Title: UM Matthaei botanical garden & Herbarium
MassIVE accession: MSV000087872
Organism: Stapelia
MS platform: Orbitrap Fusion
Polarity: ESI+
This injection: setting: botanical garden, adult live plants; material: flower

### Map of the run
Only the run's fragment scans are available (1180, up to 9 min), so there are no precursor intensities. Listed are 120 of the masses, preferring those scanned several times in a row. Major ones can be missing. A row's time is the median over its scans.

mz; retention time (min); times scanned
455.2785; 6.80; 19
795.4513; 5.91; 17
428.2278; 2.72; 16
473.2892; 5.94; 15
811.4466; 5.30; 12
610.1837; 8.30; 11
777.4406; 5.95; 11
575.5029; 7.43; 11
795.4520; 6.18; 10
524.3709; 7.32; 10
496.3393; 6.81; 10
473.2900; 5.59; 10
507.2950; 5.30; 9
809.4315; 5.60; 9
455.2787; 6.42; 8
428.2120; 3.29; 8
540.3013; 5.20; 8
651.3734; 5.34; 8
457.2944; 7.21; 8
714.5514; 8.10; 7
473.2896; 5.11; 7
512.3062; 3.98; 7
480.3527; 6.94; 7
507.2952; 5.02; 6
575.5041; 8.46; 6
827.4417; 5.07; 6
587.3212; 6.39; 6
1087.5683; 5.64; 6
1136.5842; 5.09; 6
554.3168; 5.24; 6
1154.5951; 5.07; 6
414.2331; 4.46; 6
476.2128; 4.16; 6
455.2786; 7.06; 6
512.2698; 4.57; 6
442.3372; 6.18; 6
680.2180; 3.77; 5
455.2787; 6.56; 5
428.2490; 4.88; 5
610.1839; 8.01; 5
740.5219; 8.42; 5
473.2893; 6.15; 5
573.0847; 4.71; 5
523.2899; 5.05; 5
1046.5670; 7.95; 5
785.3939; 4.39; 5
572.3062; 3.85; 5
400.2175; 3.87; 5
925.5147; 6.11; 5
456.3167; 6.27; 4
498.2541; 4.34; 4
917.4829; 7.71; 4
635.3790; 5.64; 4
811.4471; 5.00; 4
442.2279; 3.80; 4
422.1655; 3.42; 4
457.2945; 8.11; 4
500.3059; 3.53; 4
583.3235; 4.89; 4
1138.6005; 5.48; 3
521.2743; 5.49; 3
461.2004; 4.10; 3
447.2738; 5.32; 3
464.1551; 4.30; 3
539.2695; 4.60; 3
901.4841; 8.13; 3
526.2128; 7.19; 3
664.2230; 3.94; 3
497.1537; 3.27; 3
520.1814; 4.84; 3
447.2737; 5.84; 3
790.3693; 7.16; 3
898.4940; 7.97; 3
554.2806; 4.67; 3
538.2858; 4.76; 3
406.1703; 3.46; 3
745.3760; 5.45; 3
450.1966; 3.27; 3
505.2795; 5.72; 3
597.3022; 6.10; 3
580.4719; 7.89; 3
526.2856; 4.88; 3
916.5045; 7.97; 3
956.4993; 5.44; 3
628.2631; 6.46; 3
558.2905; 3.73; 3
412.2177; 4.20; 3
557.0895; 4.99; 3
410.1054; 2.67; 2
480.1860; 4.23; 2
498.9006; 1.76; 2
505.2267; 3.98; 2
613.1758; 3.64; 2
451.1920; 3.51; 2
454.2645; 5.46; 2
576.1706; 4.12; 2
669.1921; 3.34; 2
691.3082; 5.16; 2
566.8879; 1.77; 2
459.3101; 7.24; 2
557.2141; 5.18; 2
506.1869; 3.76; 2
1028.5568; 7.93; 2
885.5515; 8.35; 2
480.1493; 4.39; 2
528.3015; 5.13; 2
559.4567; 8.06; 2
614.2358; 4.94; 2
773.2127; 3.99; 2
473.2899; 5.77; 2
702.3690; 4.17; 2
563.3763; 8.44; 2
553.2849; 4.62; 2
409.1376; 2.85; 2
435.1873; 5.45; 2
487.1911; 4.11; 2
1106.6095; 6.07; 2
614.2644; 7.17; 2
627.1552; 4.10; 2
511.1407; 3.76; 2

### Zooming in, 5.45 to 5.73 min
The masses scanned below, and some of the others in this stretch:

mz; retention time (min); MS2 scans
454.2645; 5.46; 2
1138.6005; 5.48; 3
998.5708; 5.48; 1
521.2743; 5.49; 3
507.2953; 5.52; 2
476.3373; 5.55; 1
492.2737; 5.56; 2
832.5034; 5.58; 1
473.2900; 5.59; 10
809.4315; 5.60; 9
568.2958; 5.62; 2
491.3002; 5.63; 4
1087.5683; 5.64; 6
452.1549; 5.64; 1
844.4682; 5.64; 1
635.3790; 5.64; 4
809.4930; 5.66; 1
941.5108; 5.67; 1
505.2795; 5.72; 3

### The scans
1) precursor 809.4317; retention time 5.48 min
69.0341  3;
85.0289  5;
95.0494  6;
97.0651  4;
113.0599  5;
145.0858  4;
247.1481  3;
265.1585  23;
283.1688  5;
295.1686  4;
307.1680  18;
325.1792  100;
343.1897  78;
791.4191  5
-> Ion C42H65O15+, likely [M+H]+ of C42H64O15; structure open. Likely class: Steroids and steroid derivatives.
Peaks: m/z 85.0289 C4H5O2+ | m/z 95.0494 C6H7O+ | m/z 113.0599 C6H9O2+ | m/z 265.1585 C19H21O+ | m/z 283.1688 C19H23O2+ | m/z 307.1680 C21H23O2+ | m/z 325.1792 C21H25O3+ | m/z 343.1897 C21H27O4+ | m/z 791.4191 C42H63O14+ loss of H2O

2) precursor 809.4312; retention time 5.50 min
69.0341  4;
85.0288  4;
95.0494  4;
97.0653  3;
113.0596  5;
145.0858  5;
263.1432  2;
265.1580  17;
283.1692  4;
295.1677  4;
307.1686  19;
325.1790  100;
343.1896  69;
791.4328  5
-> Ion C42H65O15+, likely [M+H]+ of C42H64O15; structure open. Likely class: Steroids and steroid derivatives.
Peaks: m/z 113.0596 C6H9O2+ | m/z 145.0858 C7H13O3+ | m/z 265.1580 C19H21O+ | m/z 307.1686 C21H23O2+ | m/z 325.1790 C21H25O3+ | m/z 343.1896 C21H27O4+

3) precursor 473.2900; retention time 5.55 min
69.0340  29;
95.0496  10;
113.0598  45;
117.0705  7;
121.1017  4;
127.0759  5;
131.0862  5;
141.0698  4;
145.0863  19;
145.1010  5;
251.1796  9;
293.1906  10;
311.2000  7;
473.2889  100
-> Ion formula C28H41O6+; adduct and structure open. Likely class: Steroids and steroid derivatives.
Peaks: m/z 69.0340 C4H5O+ | m/z 95.0496 C6H7O+ | m/z 113.0598 C6H9O2+ | m/z 117.0705 C9H9+ | m/z 121.1017 C9H13+ | m/z 127.0759 C7H11O2+ | m/z 131.0862 C10H11+ | m/z 141.0698 C11H9+ | m/z 145.0863 C7H13O3+ | m/z 145.1010 C11H13+ | m/z 251.1796 C19H23+ | m/z 293.1906 C21H25O+ | m/z 311.2000 C21H27O2+ | m/z 473.2889 C28H41O6+ (precursor)

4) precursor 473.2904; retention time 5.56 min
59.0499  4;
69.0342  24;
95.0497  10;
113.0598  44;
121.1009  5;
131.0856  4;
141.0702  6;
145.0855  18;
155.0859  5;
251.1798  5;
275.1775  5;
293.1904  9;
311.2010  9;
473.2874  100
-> Ion formula C28H41O6+; adduct and structure open. Likely class: Steroids and steroid derivatives.
Peaks: m/z 59.0499 C3H7O+ | m/z 69.0342 C4H5O+ | m/z 95.0497 C6H7O+ | m/z 113.0598 C6H9O2+ | m/z 121.1009 C9H13+ | m/z 131.0856 C10H11+ | m/z 141.0702 C11H9+ | m/z 145.0855 C7H13O3+ | m/z 155.0859 C12H11+ | m/z 251.1798 C19H23+ | m/z 293.1904 C21H25O+ | m/z 311.2010 C21H27O2+ | m/z 473.2874 C28H41O6+ (precursor)

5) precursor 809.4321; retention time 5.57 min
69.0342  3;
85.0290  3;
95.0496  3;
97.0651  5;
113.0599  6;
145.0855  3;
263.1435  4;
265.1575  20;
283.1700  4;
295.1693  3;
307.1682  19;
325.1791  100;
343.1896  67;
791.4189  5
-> Ion C42H65O15+, likely [M+H]+ of C42H64O15; structure open. Likely class: Steroids and steroid derivatives.
Peaks: m/z 97.0651 C6H9O+ | m/z 113.0599 C6H9O2+ | m/z 283.1700 C19H23O2+ | m/z 307.1682 C21H23O2+ | m/z 325.1791 C21H25O3+ | m/z 343.1896 C21H27O4+ | m/z 791.4189 C42H63O14+ loss of H2O

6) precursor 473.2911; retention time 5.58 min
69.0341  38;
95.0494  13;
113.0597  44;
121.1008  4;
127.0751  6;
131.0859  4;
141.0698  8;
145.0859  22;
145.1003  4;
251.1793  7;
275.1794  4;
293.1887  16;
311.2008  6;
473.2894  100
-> Ion formula C28H41O6+; adduct and structure open. Likely class: Steroids and steroid derivatives.
Peaks: m/z 69.0341 C4H5O+ | m/z 95.0494 C6H7O+ | m/z 113.0597 C6H9O2+ | m/z 121.1008 C9H13+ | m/z 127.0751 C7H11O2+ | m/z 131.0859 C10H11+ | m/z 141.0698 C11H9+ | m/z 145.0859 C7H13O3+ | m/z 251.1793 C19H23+ | m/z 311.2008 C21H27O2+ | m/z 473.2894 C28H41O6+ (precursor)

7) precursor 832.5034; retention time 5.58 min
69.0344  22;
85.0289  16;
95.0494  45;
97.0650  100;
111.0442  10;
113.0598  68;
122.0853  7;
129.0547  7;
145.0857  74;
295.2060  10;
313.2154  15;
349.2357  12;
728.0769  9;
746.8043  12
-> Best ion formula, uncertain: C42H74NO15+. Likely class: Steroids and steroid derivatives.
Possible structures for C42H70O15 [M+NH4]+ (probability): COC1CC(OC2CCC3(C)C(=CCC4C3C(O)C(O)C3(C)C(C(C)O)CCC43O)C2)OC(C)C1OC1CC(OC)C(OC2OC(C)C(O)C(OC)C2O)C(C)O1 (0.43) | COC1CC(OC2C(C)OC(OC3C(C)OC(OC4CCC5(C)C(=CCC6(O)C5CC(O)C5(C)C(O)(C(C)O)CCC65O)C4)CC3OC)CC2OC)OC(C)C1O (0.08) | COC1CC(OC2CCC3(C)C(=CCC4C3C(O)C(O)C3(C)C(C(C)O)CCC43O)C2)OC(C)C1OC1CC(OC)C(OC2OC(C)C(O)C(O)C2OC)C(C)O1 (0.05) | something else (0.44)
Peaks: m/z 69.0344 C4H5O+ | m/z 85.0289 C4H5O2+ | m/z 95.0494 C6H7O+ | m/z 97.0650 C6H9O+ | m/z 111.0442 C6H7O2+ | m/z 113.0598 C6H9O2+ | m/z 129.0547 C6H9O3+ | m/z 145.0857 C7H13O3+ | m/z 295.2060 C21H27O+ | m/z 313.2154 C21H29O2+

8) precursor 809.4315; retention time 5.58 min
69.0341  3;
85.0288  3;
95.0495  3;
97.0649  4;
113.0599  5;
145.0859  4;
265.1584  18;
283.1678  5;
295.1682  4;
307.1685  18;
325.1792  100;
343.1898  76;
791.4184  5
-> Ion C42H65O15+, likely [M+H]+ of C42H64O15; structure open. Likely class: Steroids and steroid derivatives.
Peaks: m/z 97.0649 C6H9O+ | m/z 113.0599 C6H9O2+ | m/z 145.0859 C7H13O3+ | m/z 265.1584 C19H21O+ | m/z 307.1685 C21H23O2+ | m/z 325.1792 C21H25O3+ | m/z 343.1898 C21H27O4+ | m/z 791.4184 C42H63O14+ loss of H2O

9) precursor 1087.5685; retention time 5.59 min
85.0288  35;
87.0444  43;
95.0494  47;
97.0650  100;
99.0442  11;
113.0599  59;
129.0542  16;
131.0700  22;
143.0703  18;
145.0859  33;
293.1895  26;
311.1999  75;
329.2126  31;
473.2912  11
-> Ion formula C54H87O22+; adduct and structure open.
Peaks: m/z 85.0288 C4H5O2+ | m/z 87.0444 C4H7O2+ | m/z 95.0494 C6H7O+ | m/z 97.0650 C6H9O+ | m/z 99.0442 C5H7O2+ | m/z 113.0599 C6H9O2+ | m/z 129.0542 C6H9O3+ | m/z 131.0700 C6H11O3+ | m/z 143.0703 C7H11O3+ | m/z 145.0859 C7H13O3+ | m/z 293.1895 C21H25O+ | m/z 311.1999 C21H27O2+ | m/z 329.2126 C21H29O3+ | m/z 473.2912 C28H41O6+

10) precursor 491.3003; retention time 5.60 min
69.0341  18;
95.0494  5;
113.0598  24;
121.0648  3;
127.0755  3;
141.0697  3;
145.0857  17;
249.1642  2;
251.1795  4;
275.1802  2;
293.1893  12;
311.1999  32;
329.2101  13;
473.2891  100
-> Ion formula C28H43O7+; adduct and structure open. Likely class: Steroids and steroid derivatives.
Peaks: m/z 69.0341 C4H5O+ | m/z 95.0494 C6H7O+ | m/z 113.0598 C6H9O2+ | m/z 145.0857 C7H13O3+ | m/z 251.1795 C19H23+ | m/z 311.1999 C21H27O2+ | m/z 329.2101 C21H29O3+ | m/z 473.2891 C28H41O6+ loss of H2O

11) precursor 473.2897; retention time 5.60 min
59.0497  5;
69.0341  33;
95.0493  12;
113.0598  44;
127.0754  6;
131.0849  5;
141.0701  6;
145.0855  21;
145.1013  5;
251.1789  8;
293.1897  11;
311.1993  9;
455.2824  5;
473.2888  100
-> Ion formula C28H41O6+; adduct and structure open. Likely class: Steroids and steroid derivatives.
Peaks: m/z 59.0497 C3H7O+ | m/z 69.0341 C4H5O+ | m/z 95.0493 C6H7O+ | m/z 113.0598 C6H9O2+ | m/z 127.0754 C7H11O2+ | m/z 131.0849 C10H11+ | m/z 141.0701 C11H9+ | m/z 145.0855 C7H13O3+ | m/z 145.1013 C11H13+ | m/z 251.1789 C19H23+ | m/z 293.1897 C21H25O+ | m/z 311.1993 C21H27O2+ | m/z 473.2888 C28H41O6+ (precursor)

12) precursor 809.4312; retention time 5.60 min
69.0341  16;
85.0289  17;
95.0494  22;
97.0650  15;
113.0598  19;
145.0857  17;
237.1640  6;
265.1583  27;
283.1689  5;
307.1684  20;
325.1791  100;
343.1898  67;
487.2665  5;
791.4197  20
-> Ion C42H65O15+, likely [M+H]+ of C42H64O15; structure open. Likely class: Steroids and steroid derivatives.
Peaks: m/z 69.0341 C4H5O+ | m/z 85.0289 C4H5O2+ | m/z 95.0494 C6H7O+ | m/z 97.0650 C6H9O+ | m/z 113.0598 C6H9O2+ | m/z 145.0857 C7H13O3+ | m/z 237.1640 C18H21+ | m/z 265.1583 C19H21O+ | m/z 283.1689 C19H23O2+ | m/z 307.1684 C21H23O2+ | m/z 325.1791 C21H25O3+ | m/z 343.1898 C21H27O4+ | m/z 791.4197 C42H63O14+ loss of H2O

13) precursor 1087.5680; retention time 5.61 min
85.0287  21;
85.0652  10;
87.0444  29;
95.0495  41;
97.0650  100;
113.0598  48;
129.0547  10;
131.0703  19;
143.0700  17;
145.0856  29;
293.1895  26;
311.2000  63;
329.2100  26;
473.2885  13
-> Ion formula C54H87O22+; adduct and structure open.
Peaks: m/z 85.0287 C4H5O2+ | m/z 85.0652 C5H9O+ | m/z 87.0444 C4H7O2+ | m/z 95.0495 C6H7O+ | m/z 97.0650 C6H9O+ | m/z 113.0598 C6H9O2+ | m/z 129.0547 C6H9O3+ | m/z 131.0703 C6H11O3+ | m/z 143.0700 C7H11O3+ | m/z 145.0856 C7H13O3+ | m/z 293.1895 C21H25O+ | m/z 311.2000 C21H27O2+ | m/z 329.2100 C21H29O3+ | m/z 473.2885 C28H41O6+

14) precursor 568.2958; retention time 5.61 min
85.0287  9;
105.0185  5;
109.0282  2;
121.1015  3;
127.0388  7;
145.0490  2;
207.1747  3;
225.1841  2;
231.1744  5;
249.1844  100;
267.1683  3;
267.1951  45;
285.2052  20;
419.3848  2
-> Ion C25H46NO13+, likely [M+NH4]+ of C25H42O13; structure open.
Peaks: m/z 85.0287 C4H5O2+ | m/z 105.0185 C3H5O4+ | m/z 127.0388 C6H7O3+ | m/z 231.1744 C16H23O+ | m/z 249.1844 C16H25O2+ | m/z 267.1951 C16H27O3+ | m/z 285.2052 C16H29O4+

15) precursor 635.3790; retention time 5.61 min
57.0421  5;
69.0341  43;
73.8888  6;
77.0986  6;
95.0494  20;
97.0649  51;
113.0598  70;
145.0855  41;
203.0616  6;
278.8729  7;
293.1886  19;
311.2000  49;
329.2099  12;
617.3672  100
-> Ion C35H55O10+, likely [M+H]+ of C35H54O10; structure open. Likely class: Steroids and steroid derivatives.
Possible structures for C35H54O10 [M+H]+ (probability): COC1CC(OC2CCC3(C)C(=CCC4C3C(OC(C)=O)C(OC(=O)CC(C)C)C3(C)C(C(C)=O)CCC43O)C2)OC(C)C1O (0.08) | COC1CC(OC2C(C)OC(OC3CCC4(C)C(=CCC5C4CCC46C(=O)OC(C)C4CCC56O)C3)CC2OC)OC(C)C1O (0.05) | something else (0.87)
Peaks: m/z 69.0341 C4H5O+ | m/z 95.0494 C6H7O+ | m/z 97.0649 C6H9O+ | m/z 113.0598 C6H9O2+ | m/z 145.0855 C7H13O3+ | m/z 311.2000 C21H27O2+ | m/z 329.2099 C21H29O3+ | m/z 617.3672 C35H53O9+ loss of H2O

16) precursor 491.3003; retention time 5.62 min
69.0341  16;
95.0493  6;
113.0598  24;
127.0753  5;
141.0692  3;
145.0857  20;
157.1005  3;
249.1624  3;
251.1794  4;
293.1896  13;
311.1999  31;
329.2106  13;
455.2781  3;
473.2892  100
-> Ion C28H43O7+, likely [M+H]+ of C28H42O7; structure open. Likely class: Steroids and steroid derivatives.
Possible structures (probability): COC1CC(OC2CCC3(C)C(=CCC4C3C(=O)C3OC(C)C5CCC4(O)C35C)C2)OC(C)C1O as [M+H]+ (0.10) | COC1CC(OC2CCC3(C)C(=CCC4C3CC(O)C3(C)C(O)(C(C)=O)CCC43O)C2)OC(C)C1O as [M+H-H2O]+ (0.08) | COC1CC(OC2CCC3(C)C(=CCC4C3CCC3(C)C5C6COC43OC5CO6)C2)OC(C)C1O as [M+H]+ (0.06) | something else (0.76)
Peaks: m/z 69.0341 C4H5O+ | m/z 95.0493 C6H7O+ | m/z 113.0598 C6H9O2+ | m/z 127.0753 C7H11O2+ | m/z 145.0857 C7H13O3+ | m/z 251.1794 C19H23+ | m/z 311.1999 C21H27O2+ | m/z 329.2106 C21H29O3+ | m/z 473.2892 C28H41O6+ loss of H2O

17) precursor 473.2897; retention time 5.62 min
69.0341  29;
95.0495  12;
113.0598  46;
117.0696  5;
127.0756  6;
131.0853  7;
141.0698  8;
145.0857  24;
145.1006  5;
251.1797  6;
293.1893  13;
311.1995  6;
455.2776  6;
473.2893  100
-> Ion formula C28H41O6+; adduct and structure open. Likely class: Steroids and steroid derivatives.
Peaks: m/z 69.0341 C4H5O+ | m/z 95.0495 C6H7O+ | m/z 113.0598 C6H9O2+ | m/z 117.0696 C9H9+ | m/z 127.0756 C7H11O2+ | m/z 131.0853 C10H11+ | m/z 141.0698 C11H9+ | m/z 145.0857 C7H13O3+ | m/z 145.1006 C11H13+ | m/z 251.1797 C19H23+ | m/z 293.1893 C21H25O+ | m/z 311.1995 C21H27O2+ | m/z 455.2776 C28H39O5+ loss of H2O | m/z 473.2893 C28H41O6+ (precursor)

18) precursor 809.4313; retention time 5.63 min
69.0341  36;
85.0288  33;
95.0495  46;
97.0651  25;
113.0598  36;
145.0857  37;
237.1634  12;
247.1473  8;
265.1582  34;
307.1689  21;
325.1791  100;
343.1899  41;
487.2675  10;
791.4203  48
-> Ion C42H65O15+, likely [M+H]+ of C42H64O15; structure open. Likely class: Steroids and steroid derivatives.
Peaks: m/z 69.0341 C4H5O+ | m/z 85.0288 C4H5O2+ | m/z 95.0495 C6H7O+ | m/z 97.0651 C6H9O+ | m/z 113.0598 C6H9O2+ | m/z 145.0857 C7H13O3+ | m/z 237.1634 C18H21+ | m/z 247.1473 C19H19+ | m/z 265.1582 C19H21O+ | m/z 307.1689 C21H23O2+ | m/z 325.1791 C21H25O3+ | m/z 343.1899 C21H27O4+ | m/z 487.2675 C28H39O7+ | m/z 791.4203 C42H63O14+ loss of H2O

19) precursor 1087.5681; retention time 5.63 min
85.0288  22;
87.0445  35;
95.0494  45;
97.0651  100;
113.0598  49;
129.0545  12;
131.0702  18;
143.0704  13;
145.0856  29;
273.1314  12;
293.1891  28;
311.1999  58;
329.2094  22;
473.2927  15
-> Ion formula C54H87O22+; adduct and structure open.
Peaks: m/z 85.0288 C4H5O2+ | m/z 87.0445 C4H7O2+ | m/z 95.0494 C6H7O+ | m/z 97.0651 C6H9O+ | m/z 113.0598 C6H9O2+ | m/z 129.0545 C6H9O3+ | m/z 131.0702 C6H11O3+ | m/z 143.0704 C7H11O3+ | m/z 145.0856 C7H13O3+ | m/z 293.1891 C21H25O+ | m/z 311.1999 C21H27O2+ | m/z 473.2927 C28H41O6+

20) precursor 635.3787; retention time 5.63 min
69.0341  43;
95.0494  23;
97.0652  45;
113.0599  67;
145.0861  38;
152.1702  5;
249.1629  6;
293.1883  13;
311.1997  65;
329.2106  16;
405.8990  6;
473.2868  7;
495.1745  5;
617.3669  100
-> Ion C35H55O10+, likely [M+H]+ of C35H54O10; structure open. Likely class: Steroids and steroid derivatives.
Possible structures for C35H54O10 [M+H]+ (probability): COC1CC(OC2CCC3(C)C(=CCC4C3C(OC(C)=O)C(OC(=O)CC(C)C)C3(C)C(C(C)=O)CCC43O)C2)OC(C)C1O (0.08) | COC1CC(OC2C(C)OC(OC3CCC4(C)C(=CCC5C4CCC46C(=O)OC(C)C4CCC56O)C3)CC2OC)OC(C)C1O (0.05) | something else (0.87)
Peaks: m/z 69.0341 C4H5O+ | m/z 95.0494 C6H7O+ | m/z 97.0652 C6H9O+ | m/z 113.0599 C6H9O2+ | m/z 145.0861 C7H13O3+ | m/z 249.1629 C19H21+ | m/z 311.1997 C21H27O2+ | m/z 329.2106 C21H29O3+ | m/z 617.3669 C35H53O9+ loss of H2O

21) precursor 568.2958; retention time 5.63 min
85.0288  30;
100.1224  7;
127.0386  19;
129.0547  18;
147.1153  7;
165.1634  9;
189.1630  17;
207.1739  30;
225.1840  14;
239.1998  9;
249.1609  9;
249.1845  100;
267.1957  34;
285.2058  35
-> Ion C25H46NO13+, likely [M+NH4]+ of C25H42O13; structure open.
Peaks: m/z 85.0288 C4H5O2+ | m/z 127.0386 C6H7O3+ | m/z 129.0547 C6H9O3+ | m/z 165.1634 C12H21+ | m/z 207.1739 C14H23O+ | m/z 225.1840 C14H25O2+ | m/z 239.1998 C15H27O2+ | m/z 249.1845 C16H25O2+ | m/z 267.1957 C16H27O3+ | m/z 285.2058 C16H29O4+

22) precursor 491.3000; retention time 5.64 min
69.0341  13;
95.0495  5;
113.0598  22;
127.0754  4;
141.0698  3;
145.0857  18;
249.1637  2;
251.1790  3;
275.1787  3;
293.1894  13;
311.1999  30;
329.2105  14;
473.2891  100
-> Ion C28H43O7+, likely [M+H]+ of C28H42O7; structure open. Likely class: Steroids and steroid derivatives.
Possible structures (probability): COC1CC(OC2CCC3(C)C(=CCC4C3C(=O)C3OC(C)C5CCC4(O)C35C)C2)OC(C)C1O as [M+H]+ (0.10) | COC1CC(OC2CCC3(C)C(=CCC4C3CC(O)C3(C)C(O)(C(C)=O)CCC43O)C2)OC(C)C1O as [M+H-H2O]+ (0.08) | COC1CC(OC2CCC3(C)C(=CCC4C3CCC3(C)C5C6COC43OC5CO6)C2)OC(C)C1O as [M+H]+ (0.06) | something else (0.76)
Peaks: m/z 69.0341 C4H5O+ | m/z 95.0495 C6H7O+ | m/z 113.0598 C6H9O2+ | m/z 145.0857 C7H13O3+ | m/z 311.1999 C21H27O2+ | m/z 329.2105 C21H29O3+ | m/z 473.2891 C28H41O6+ loss of H2O

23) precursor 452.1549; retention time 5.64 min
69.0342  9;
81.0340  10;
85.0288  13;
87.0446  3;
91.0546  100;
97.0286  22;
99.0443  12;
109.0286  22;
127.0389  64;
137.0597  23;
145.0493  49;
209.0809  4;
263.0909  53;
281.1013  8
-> Best ion formula, uncertain: C21H26NO10+.
Peaks: m/z 69.0342 C4H5O+ | m/z 81.0340 C5H5O+ | m/z 85.0288 C4H5O2+ | m/z 91.0546 C7H7+ | m/z 97.0286 C5H5O2+ | m/z 99.0443 C5H7O2+ | m/z 109.0286 C6H5O2+ | m/z 127.0389 C6H7O3+ | m/z 137.0597 C8H9O2+ | m/z 145.0493 C6H9O4+ | m/z 263.0909 C14H15O5+ | m/z 281.1013 C14H17O6+

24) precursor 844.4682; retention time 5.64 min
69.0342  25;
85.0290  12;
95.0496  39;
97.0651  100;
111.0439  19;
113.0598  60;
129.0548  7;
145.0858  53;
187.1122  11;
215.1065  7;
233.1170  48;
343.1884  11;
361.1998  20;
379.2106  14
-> Ion C42H70NO16+, likely [M+NH4]+ of C42H66O16; structure open.
Possible structures for C42H66O16 [M+NH4]+ (probability): COC1CC(OC2C(O)CC(OC3C(O)CC(OC4CCC5(C)C(=CCC6(O)C5CC(OC(C)=O)C5(C)C(O)(C(C)=O)CCC65O)C4)OC3C)OC2C)OC(C)C1O (0.13) | COC1CC(OC2C(C)OC(OC3C(C)OC(OC4CC5=CCC6C(CCC78COC9(C)OCC(O)(OC67O)C98)C5(C)CC4O)CC3OC)CC2OC)OC(C)C1O (0.03) | something else (0.84)
Peaks: m/z 69.0342 C4H5O+ | m/z 85.0290 C4H5O2+ | m/z 95.0496 C6H7O+ | m/z 97.0651 C6H9O+ | m/z 111.0439 C6H7O2+ | m/z 113.0598 C6H9O2+ | m/z 129.0548 C6H9O3+ | m/z 145.0858 C7H13O3+ | m/z 187.1122 C13H15O+ | m/z 215.1065 C14H15O2+ | m/z 233.1170 C14H17O3+ | m/z 361.1998 C21H29O5+ | m/z 379.2106 C21H31O6+

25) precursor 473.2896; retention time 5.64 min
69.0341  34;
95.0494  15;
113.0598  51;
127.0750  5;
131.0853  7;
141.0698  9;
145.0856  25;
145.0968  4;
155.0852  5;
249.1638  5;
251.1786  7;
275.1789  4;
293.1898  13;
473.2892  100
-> Ion formula C28H41O6+; adduct and structure open. Likely class: Steroids and steroid derivatives.
Peaks: m/z 69.0341 C4H5O+ | m/z 95.0494 C6H7O+ | m/z 113.0598 C6H9O2+ | m/z 127.0750 C7H11O2+ | m/z 131.0853 C10H11+ | m/z 141.0698 C11H9+ | m/z 145.0856 C7H13O3+ | m/z 155.0852 C12H11+ | m/z 249.1638 C19H21+ | m/z 251.1786 C19H23+ | m/z 293.1898 C21H25O+ | m/z 473.2892 C28H41O6+ (precursor)

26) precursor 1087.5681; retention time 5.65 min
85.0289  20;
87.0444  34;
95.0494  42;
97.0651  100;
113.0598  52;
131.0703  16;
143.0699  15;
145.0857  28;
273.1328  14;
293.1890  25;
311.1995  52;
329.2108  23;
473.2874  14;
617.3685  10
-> Ion formula C54H87O22+; adduct and structure open.
Peaks: m/z 85.0289 C4H5O2+ | m/z 87.0444 C4H7O2+ | m/z 95.0494 C6H7O+ | m/z 97.0651 C6H9O+ | m/z 113.0598 C6H9O2+ | m/z 131.0703 C6H11O3+ | m/z 143.0699 C7H11O3+ | m/z 145.0857 C7H13O3+ | m/z 273.1328 C13H21O6+ | m/z 293.1890 C21H25O+ | m/z 311.1995 C21H27O2+ | m/z 329.2108 C21H29O3+ | m/z 617.3685 C35H53O9+

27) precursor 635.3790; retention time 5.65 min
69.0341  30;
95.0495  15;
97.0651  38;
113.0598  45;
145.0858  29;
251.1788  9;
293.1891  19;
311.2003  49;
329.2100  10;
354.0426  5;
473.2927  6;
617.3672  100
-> Ion C35H55O10+, likely [M+H]+ of C35H54O10; structure open. Likely class: Steroids and steroid derivatives.
Possible structures for C35H54O10 [M+H]+ (probability): COC1CC(OC2CCC3(C)C(=CCC4C3C(OC(C)=O)C(OC(=O)CC(C)C)C3(C)C(C(C)=O)CCC43O)C2)OC(C)C1O (0.08) | COC1CC(OC2C(C)OC(OC3CCC4(C)C(=CCC5C4CCC46C(=O)OC(C)C4CCC56O)C3)CC2OC)OC(C)C1O (0.05) | something else (0.87)
Peaks: m/z 69.0341 C4H5O+ | m/z 95.0495 C6H7O+ | m/z 97.0651 C6H9O+ | m/z 113.0598 C6H9O2+ | m/z 145.0858 C7H13O3+ | m/z 251.1788 C19H23+ | m/z 293.1891 C21H25O+ | m/z 311.2003 C21H27O2+ | m/z 329.2100 C21H29O3+ | m/z 473.2927 C28H41O6+ | m/z 617.3672 C35H53O9+ loss of H2O

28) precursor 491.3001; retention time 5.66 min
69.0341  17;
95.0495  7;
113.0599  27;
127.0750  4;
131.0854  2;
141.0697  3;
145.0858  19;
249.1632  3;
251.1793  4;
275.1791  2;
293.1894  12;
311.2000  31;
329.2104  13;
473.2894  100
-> Ion formula C28H43O7+; adduct and structure open. Likely class: Steroids and steroid derivatives.
Peaks: m/z 69.0341 C4H5O+ | m/z 95.0495 C6H7O+ | m/z 113.0599 C6H9O2+ | m/z 145.0858 C7H13O3+ | m/z 251.1793 C19H23+ | m/z 311.2000 C21H27O2+ | m/z 329.2104 C21H29O3+ | m/z 473.2894 C28H41O6+ loss of H2O

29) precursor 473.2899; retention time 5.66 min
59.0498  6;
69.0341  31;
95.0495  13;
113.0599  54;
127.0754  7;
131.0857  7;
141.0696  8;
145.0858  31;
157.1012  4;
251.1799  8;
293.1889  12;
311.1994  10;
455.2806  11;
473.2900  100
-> Ion formula C28H41O6+; adduct and structure open. Likely class: Steroids and steroid derivatives.
Peaks: m/z 59.0498 C3H7O+ | m/z 69.0341 C4H5O+ | m/z 95.0495 C6H7O+ | m/z 113.0599 C6H9O2+ | m/z 127.0754 C7H11O2+ | m/z 131.0857 C10H11+ | m/z 141.0696 C11H9+ | m/z 145.0858 C7H13O3+ | m/z 157.1012 C12H13+ | m/z 251.1799 C19H23+ | m/z 293.1889 C21H25O+ | m/z 311.1994 C21H27O2+ | m/z 455.2806 C28H39O5+ loss of H2O | m/z 473.2900 C28H41O6+ (precursor)

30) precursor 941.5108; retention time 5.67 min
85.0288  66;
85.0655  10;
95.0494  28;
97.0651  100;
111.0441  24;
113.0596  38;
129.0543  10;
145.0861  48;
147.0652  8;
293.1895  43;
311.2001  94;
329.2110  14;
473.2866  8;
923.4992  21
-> Ion C48H77O18+, likely [M+H]+ of C48H76O18; structure open. Likely class: Steroids and steroid derivatives.
Peaks: m/z 85.0288 C4H5O2+ | m/z 85.0655 C5H9O+ | m/z 95.0494 C6H7O+ | m/z 97.0651 C6H9O+ | m/z 111.0441 C6H7O2+ | m/z 113.0596 C6H9O2+ | m/z 129.0543 C6H9O3+ | m/z 145.0861 C7H13O3+ | m/z 147.0652 C6H11O4+ | m/z 293.1895 C21H25O+ | m/z 311.2001 C21H27O2+ | m/z 329.2110 C21H29O3+ | m/z 473.2866 C35H37O+ | m/z 923.4992 C48H75O17+ loss of H2O

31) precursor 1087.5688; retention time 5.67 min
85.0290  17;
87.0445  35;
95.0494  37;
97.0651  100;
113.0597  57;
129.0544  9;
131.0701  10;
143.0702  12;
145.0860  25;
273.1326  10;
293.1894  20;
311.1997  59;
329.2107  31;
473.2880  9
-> Ion formula C54H87O22+; adduct and structure open.
Peaks: m/z 85.0290 C4H5O2+ | m/z 87.0445 C4H7O2+ | m/z 95.0494 C6H7O+ | m/z 97.0651 C6H9O+ | m/z 113.0597 C6H9O2+ | m/z 129.0544 C6H9O3+ | m/z 131.0701 C6H11O3+ | m/z 143.0702 C7H11O3+ | m/z 145.0860 C7H13O3+ | m/z 273.1326 C13H21O6+ | m/z 293.1894 C21H25O+ | m/z 311.1997 C21H27O2+ | m/z 329.2107 C21H29O3+ | m/z 473.2880 C28H41O6+

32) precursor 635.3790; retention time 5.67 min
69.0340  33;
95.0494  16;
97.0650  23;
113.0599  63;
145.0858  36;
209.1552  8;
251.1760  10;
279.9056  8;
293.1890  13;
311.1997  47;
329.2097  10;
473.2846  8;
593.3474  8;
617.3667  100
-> Ion C35H55O10+, likely [M+H]+ of C35H54O10; structure open. Likely class: Steroids and steroid derivatives.
Possible structures for C35H54O10 [M+H]+ (probability): COC1CC(OC2CCC3(C)C(=CCC4C3C(OC(C)=O)C(OC(=O)CC(C)C)C3(C)C(C(C)=O)CCC43O)C2)OC(C)C1O (0.08) | COC1CC(OC2C(C)OC(OC3CCC4(C)C(=CCC5C4CCC46C(=O)OC(C)C4CCC56O)C3)CC2OC)OC(C)C1O (0.05) | something else (0.87)
Peaks: m/z 69.0340 C4H5O+ | m/z 95.0494 C6H7O+ | m/z 97.0650 C6H9O+ | m/z 113.0599 C6H9O2+ | m/z 145.0858 C7H13O3+ | m/z 293.1890 C21H25O+ | m/z 311.1997 C21H27O2+ | m/z 617.3667 C35H53O9+ loss of H2O

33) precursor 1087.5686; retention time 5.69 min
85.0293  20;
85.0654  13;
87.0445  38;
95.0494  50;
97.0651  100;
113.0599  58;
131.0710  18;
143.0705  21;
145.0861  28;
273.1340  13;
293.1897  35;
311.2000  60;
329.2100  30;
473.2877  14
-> Ion formula C54H87O22+; adduct and structure open.
Peaks: m/z 85.0293 C4H5O2+ | m/z 85.0654 C5H9O+ | m/z 87.0445 C4H7O2+ | m/z 95.0494 C6H7O+ | m/z 97.0651 C6H9O+ | m/z 113.0599 C6H9O2+ | m/z 131.0710 C6H11O3+ | m/z 143.0705 C7H11O3+ | m/z 145.0861 C7H13O3+ | m/z 273.1340 C13H21O6+ | m/z 293.1897 C21H25O+ | m/z 311.2000 C21H27O2+ | m/z 329.2100 C21H29O3+

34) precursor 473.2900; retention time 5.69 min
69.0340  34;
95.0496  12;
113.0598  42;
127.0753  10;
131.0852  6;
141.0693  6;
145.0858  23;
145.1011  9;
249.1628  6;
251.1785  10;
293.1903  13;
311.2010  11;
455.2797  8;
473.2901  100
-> Ion formula C28H41O6+; adduct and structure open. Likely class: Steroids and steroid derivatives.
Peaks: m/z 69.0340 C4H5O+ | m/z 95.0496 C6H7O+ | m/z 113.0598 C6H9O2+ | m/z 127.0753 C7H11O2+ | m/z 131.0852 C10H11+ | m/z 141.0693 C11H9+ | m/z 145.0858 C7H13O3+ | m/z 145.1011 C11H13+ | m/z 249.1628 C19H21+ | m/z 251.1785 C19H23+ | m/z 293.1903 C21H25O+ | m/z 311.2010 C21H27O2+ | m/z 455.2797 C28H39O5+ loss of H2O | m/z 473.2901 C28H41O6+ (precursor)

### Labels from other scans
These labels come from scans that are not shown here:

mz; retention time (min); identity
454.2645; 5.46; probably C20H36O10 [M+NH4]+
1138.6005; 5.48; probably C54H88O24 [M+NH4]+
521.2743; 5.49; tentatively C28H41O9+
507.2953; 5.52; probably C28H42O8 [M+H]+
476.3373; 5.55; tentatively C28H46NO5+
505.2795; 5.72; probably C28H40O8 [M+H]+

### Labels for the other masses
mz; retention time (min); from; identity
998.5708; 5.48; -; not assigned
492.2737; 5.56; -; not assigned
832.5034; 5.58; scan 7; tentatively C42H74NO15+
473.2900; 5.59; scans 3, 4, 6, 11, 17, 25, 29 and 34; C28H41O6+
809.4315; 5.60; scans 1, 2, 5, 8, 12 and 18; probably C42H64O15 [M+H]+
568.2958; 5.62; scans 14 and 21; probably C25H42O13 [M+NH4]+
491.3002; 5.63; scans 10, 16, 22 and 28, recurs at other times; probably C28H42O7 [M+H]+ (perhaps background, or a peak's tail)
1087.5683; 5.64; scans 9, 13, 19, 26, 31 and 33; C54H87O22+
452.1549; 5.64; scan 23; tentatively C21H26NO10+
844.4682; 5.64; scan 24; probably C42H66O16 [M+NH4]+
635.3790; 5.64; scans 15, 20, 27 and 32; probably C35H54O10 [M+H]+
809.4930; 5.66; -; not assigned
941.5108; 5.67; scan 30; probably C48H76O18 [M+H]+